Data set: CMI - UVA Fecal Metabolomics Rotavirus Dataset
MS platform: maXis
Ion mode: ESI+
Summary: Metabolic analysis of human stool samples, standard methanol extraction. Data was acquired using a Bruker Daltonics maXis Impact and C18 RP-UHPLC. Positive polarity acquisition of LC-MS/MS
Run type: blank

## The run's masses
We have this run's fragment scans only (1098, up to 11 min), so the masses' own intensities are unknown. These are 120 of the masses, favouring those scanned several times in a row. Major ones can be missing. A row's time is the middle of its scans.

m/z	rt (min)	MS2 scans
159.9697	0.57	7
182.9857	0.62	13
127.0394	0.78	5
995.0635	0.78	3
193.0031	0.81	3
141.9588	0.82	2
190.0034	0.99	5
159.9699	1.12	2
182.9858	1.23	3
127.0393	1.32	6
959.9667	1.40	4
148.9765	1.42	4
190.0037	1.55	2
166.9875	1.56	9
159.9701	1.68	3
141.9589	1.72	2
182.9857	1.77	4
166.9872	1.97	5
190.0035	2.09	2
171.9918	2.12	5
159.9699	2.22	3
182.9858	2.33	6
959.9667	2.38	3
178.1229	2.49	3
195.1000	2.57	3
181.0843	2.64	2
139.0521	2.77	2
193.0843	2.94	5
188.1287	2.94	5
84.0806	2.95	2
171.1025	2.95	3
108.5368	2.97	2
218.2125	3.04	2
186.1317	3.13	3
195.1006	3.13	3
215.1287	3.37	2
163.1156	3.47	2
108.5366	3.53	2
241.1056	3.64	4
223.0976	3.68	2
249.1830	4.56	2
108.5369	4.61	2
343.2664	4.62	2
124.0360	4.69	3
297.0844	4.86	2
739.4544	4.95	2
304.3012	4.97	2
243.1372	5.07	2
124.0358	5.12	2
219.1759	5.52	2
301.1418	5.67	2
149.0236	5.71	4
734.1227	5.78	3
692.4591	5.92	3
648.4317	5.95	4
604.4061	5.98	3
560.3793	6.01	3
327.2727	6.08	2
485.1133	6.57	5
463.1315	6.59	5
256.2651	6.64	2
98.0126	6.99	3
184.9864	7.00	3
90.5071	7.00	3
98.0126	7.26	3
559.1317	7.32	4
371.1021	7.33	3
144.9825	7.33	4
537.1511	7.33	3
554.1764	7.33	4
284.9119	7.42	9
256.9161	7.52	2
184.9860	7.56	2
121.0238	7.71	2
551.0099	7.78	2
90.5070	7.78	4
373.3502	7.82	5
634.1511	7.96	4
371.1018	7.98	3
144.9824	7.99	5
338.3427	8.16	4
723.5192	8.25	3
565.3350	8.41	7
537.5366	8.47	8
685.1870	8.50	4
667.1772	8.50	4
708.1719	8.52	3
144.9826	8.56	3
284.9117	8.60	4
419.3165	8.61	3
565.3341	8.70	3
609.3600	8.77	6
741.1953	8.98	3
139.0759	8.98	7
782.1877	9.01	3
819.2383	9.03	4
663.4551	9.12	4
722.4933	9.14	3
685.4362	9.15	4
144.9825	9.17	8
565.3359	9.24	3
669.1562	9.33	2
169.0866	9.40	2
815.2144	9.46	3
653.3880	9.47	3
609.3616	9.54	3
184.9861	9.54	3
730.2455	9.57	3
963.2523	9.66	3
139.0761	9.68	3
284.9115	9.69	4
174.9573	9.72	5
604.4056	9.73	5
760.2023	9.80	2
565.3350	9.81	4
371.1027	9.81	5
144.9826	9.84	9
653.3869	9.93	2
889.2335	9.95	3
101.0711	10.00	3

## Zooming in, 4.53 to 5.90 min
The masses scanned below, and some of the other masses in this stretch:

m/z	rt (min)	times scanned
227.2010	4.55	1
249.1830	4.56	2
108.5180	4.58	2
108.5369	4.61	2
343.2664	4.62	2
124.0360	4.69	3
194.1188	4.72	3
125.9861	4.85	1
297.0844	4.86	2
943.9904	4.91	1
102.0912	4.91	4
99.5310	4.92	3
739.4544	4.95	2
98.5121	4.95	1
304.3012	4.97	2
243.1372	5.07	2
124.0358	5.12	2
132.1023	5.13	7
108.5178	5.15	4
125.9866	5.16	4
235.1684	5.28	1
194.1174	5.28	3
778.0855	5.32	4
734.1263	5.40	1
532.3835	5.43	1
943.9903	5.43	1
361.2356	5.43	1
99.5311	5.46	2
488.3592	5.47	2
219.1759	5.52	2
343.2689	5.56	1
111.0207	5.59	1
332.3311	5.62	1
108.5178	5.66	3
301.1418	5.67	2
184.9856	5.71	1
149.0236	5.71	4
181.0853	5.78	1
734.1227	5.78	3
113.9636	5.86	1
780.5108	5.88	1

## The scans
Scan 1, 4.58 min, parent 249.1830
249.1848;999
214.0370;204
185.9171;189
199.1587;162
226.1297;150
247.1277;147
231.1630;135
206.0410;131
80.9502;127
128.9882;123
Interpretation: Composition C14H26NaO2+; not identified further. This ion alone may not settle the call. Some main peaks are unassigned, so the spectrum may be mixed.

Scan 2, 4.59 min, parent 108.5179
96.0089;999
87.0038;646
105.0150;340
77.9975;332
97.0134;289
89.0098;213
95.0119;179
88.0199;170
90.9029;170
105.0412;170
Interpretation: No confident match or formula.

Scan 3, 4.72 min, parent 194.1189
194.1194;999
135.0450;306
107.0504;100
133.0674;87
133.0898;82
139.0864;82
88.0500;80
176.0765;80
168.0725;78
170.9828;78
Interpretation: Ion formula probably C11H16NO2+. This scan alone may not settle the call.

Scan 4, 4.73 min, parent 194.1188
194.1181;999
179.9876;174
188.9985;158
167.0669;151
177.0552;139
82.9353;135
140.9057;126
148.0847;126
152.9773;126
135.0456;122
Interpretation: Ion formula probably C11H16NO2+. This scan alone may not settle the call. Some main peaks are unassigned, so the spectrum may be mixed.

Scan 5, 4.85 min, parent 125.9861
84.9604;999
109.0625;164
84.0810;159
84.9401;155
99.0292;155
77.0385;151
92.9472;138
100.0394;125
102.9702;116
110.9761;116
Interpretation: Likely calcium adduct ion: CaC3H4NO2+. This scan alone may not settle the call.

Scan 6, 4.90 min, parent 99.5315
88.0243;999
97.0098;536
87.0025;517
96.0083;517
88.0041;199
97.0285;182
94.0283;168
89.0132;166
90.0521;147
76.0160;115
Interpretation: No annotation.

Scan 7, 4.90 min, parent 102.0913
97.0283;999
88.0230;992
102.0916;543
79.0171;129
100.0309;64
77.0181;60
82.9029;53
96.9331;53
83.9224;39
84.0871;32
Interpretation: Ion formula probably C5H12NO+. This scan alone may not settle the call. Some main peaks are unassigned, so the spectrum may be mixed.

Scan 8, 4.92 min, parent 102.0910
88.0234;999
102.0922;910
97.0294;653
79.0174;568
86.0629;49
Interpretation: Ion formula probably C5H12NO+. This scan alone may not settle the call. Some main peaks are unassigned, so the spectrum may be mixed.

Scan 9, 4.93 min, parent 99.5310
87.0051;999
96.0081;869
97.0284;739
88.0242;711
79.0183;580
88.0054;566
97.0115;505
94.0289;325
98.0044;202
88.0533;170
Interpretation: No annotation.

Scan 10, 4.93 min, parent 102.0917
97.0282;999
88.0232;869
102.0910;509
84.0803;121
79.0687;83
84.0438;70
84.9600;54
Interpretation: Ion formula probably C5H12NO+. Some main peaks are unassigned, so the spectrum may be mixed.

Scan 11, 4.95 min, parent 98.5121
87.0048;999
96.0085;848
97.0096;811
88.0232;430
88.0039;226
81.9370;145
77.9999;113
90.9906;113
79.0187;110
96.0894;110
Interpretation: Not annotated.

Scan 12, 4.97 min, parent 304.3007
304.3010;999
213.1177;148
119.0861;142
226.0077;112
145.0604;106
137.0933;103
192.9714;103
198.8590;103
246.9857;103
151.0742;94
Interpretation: Ion formula probably C21H38N+.

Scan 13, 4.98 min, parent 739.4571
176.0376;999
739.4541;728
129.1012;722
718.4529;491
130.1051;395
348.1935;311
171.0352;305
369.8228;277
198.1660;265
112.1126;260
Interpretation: Fragments with one fitting formula: 112.1126 C7H14N+.

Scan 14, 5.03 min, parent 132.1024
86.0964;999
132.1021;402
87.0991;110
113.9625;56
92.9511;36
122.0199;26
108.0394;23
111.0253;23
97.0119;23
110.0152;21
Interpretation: Tentatively Leucine, CC(C)CC(N)C(=O)O or a related isomer (C6H13NO2, [M+H]+). Likely class: Carboxylic acids and derivatives. This scan alone may not settle the call.
Fragment ions: 132.1021 C6H14NO2+ (precursor); 86.0964 C5H12N+

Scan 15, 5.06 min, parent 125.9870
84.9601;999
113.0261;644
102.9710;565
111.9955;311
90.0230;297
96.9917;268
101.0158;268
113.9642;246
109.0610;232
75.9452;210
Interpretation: Reads as inorganic or metal-containing ion. This scan alone may not settle the call.

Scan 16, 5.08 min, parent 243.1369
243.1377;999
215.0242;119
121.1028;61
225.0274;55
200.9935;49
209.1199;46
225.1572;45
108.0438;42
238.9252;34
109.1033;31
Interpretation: Ion formula probably C14H20NaO2+. This ion alone may not settle the call.

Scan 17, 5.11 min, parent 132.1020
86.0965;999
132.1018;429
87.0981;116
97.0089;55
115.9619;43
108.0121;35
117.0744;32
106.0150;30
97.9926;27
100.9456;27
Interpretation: C6H14NO2+; most likely C6H13NO2 as [M+H]+. No structure assigned. Likely class: Carboxylic acids and derivatives. This scan alone may not settle the call.
Fragment ions: 132.1018 C6H14NO2+ (precursor); 86.0965 C5H12N+
Ranked candidates for C6H13NO2 [M+H]+: Leucine, CC(C)CC(N)C(=O)O (0.47); Isoleucine, CCC(C)C(N)C(=O)O (0.06); other (0.47)

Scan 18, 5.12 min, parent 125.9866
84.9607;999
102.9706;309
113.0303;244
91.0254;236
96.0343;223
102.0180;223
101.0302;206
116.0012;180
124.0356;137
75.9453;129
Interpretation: Reads as inorganic or metal-containing ion. This scan alone may not settle the call.

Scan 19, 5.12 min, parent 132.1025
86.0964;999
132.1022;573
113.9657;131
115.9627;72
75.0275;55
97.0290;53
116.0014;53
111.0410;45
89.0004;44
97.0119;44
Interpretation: C6H14NO2+; most likely C6H13NO2 as [M+H]+. No structure assigned. Likely class: Carboxylic acids and derivatives. This scan alone may not settle the call.
Fragment ions: 132.1022 C6H14NO2+ (precursor); 86.0964 C5H12N+
Ranked candidates for C6H13NO2 [M+H]+: Leucine, CC(C)CC(N)C(=O)O (0.47); Isoleucine, CCC(C)C(N)C(=O)O (0.06); other (0.47)

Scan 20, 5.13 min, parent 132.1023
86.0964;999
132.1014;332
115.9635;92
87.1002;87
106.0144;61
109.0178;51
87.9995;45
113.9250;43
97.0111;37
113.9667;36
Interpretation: Tentatively Leucine, CC(C)CC(N)C(=O)O or a related isomer (C6H13NO2, [M+H]+). Likely class: Carboxylic acids and derivatives.
Fragment ions: 132.1014 C6H14NO2+ (precursor); 86.0964 C5H12N+

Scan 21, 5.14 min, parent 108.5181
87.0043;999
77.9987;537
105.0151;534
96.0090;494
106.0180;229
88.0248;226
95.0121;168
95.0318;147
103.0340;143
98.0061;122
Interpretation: Not annotated.

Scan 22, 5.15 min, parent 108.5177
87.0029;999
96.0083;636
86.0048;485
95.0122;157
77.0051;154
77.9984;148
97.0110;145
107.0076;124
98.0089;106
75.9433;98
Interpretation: Not annotated.

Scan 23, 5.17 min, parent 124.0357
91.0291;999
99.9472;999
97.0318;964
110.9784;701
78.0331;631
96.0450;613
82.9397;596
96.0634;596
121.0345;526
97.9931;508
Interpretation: Unknown.

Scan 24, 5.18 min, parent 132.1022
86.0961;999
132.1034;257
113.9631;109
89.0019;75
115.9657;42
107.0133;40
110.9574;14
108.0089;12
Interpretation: C6H14NO2+; most likely C6H13NO2 as [M+H]+. No structure assigned. Likely class: Carboxylic acids and derivatives.
Fragment ions: 132.1034 C6H14NO2+ (precursor); 86.0961 C5H12N+
Ranked candidates for C6H13NO2 [M+H]+: Leucine, CC(C)CC(N)C(=O)O (0.32); Isoleucine, CCC(C)C(N)C(=O)O (0.06); other (0.62)

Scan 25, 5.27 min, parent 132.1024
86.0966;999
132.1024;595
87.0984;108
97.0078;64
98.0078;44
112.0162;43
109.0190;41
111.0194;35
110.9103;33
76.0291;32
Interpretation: Tentatively Leucine, CC(C)CC(N)C(=O)O or a related isomer (C6H13NO2, [M+H]+). Likely class: Carboxylic acids and derivatives. This scan alone may not settle the call.
Fragment ions: 132.1024 C6H14NO2+ (precursor); 86.0966 C5H12N+

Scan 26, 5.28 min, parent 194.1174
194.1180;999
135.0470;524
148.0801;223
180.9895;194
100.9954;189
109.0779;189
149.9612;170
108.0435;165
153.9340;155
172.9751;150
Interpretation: Composition C11H16NO2+; not identified further. This scan alone may not settle the call. Some main peaks are unassigned, so the spectrum may be mixed.

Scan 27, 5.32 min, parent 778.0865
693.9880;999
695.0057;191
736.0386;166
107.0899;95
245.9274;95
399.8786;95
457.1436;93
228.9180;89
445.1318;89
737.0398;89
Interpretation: Mass differences fit C3H6 to 736.0386.

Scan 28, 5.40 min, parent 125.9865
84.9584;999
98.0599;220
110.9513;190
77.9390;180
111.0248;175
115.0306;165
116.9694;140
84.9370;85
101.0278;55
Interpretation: Reads as inorganic or metal-containing ion.

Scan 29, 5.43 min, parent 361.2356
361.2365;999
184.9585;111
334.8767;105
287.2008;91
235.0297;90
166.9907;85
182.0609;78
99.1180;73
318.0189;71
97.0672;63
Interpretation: Fragments with one fitting formula: 99.1180 C7H15+.

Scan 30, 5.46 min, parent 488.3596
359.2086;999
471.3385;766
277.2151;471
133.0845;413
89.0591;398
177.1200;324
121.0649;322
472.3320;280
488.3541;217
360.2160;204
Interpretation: Ion formula probably C26H50NO7+.

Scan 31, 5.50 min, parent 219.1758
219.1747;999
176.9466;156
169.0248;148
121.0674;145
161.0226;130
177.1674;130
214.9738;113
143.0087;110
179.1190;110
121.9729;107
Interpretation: Ion formula probably C15H23O+. This scan alone may not settle the call. Some main peaks are unassigned, so the spectrum may be mixed.

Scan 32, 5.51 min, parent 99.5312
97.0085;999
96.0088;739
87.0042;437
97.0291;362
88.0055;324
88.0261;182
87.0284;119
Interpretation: Not annotated.

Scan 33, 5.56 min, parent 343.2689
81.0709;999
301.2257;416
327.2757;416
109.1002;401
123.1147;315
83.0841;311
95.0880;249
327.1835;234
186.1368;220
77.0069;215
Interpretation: Ion formula probably C20H39O2S+. This scan alone may not settle the call. Some main peaks are unassigned, so the spectrum may be mixed.

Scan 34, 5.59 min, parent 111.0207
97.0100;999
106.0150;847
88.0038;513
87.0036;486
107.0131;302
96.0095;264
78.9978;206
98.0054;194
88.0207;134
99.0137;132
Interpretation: Unknown.

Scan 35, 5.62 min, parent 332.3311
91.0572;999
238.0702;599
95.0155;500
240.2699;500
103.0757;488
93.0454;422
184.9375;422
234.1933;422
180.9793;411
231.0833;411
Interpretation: Fragments with one fitting formula: 103.0757 C5H11O2+, 93.0454 C5H5N2+.

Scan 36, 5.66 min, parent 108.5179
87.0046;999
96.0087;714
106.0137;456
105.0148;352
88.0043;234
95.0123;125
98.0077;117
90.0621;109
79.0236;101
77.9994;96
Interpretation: Not annotated.

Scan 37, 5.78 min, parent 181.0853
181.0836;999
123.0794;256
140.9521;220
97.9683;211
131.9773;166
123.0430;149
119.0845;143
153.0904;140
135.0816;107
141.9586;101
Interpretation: Mass differences fit CO to 153.0904. Fragments with one fitting formula: 135.0816 C9H11O+.

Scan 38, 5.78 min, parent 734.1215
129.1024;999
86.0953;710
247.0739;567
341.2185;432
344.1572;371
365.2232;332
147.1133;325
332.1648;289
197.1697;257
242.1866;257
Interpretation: Fragments with one fitting formula: 147.1133 C6H15N2O2+.

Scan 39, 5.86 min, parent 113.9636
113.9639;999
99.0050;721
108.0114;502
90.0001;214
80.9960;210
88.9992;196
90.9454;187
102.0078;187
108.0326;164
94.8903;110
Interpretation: Reads as inorganic or metal-containing ion. This scan alone may not settle the call.

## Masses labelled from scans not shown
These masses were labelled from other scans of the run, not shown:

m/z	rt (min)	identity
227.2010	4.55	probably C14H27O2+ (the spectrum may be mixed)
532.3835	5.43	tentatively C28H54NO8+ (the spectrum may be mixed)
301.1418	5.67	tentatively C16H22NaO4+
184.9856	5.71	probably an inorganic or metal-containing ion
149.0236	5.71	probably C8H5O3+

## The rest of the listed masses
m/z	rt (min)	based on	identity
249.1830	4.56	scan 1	probably C14H26NaO2+ (the spectrum may be mixed)
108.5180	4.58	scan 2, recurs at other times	no label (perhaps background, or a peak's tail)
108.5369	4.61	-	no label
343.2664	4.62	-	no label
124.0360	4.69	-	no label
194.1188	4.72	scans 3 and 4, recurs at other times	tentatively C11H16NO2+ (perhaps background, or a peak's tail)
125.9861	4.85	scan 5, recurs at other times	probably a calcium adduct ion (perhaps background, or a peak's tail)
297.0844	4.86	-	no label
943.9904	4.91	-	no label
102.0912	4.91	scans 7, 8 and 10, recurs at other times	tentatively C5H12NO+ (the spectrum may be mixed) (perhaps background, or a peak's tail)
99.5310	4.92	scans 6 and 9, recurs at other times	no label (perhaps background, or a peak's tail)
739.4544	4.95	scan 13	no label
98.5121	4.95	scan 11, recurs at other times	no label (perhaps background, or a peak's tail)
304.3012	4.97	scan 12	tentatively C21H38N+
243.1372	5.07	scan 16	tentatively C14H20NaO2+
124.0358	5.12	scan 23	no label
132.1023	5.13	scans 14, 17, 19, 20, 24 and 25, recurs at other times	tentatively Leucine or an isomer, C6H13NO2 [M+H]+ (perhaps background, or a peak's tail)
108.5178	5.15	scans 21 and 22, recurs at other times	no label (perhaps background, or a peak's tail)
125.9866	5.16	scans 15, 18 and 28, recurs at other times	probably an inorganic or metal-containing ion (perhaps background, or a peak's tail)
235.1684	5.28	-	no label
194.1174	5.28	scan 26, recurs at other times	probably C11H16NO2+ (the spectrum may be mixed) (perhaps background, or a peak's tail)
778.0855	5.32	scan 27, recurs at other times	no label (perhaps background, or a peak's tail)
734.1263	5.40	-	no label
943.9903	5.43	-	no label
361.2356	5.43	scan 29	no label
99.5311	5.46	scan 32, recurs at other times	no label (perhaps background, or a peak's tail)
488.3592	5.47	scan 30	tentatively C26H50NO7+
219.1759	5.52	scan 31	tentatively C15H23O+ (the spectrum may be mixed)
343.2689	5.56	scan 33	tentatively C20H39O2S+ (the spectrum may be mixed)
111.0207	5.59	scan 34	no label
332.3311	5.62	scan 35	no label
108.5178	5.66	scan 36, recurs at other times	no label (perhaps background, or a peak's tail)
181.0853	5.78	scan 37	no label
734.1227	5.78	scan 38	no label
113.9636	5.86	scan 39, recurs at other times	probably an inorganic or metal-containing ion (perhaps background, or a peak's tail)
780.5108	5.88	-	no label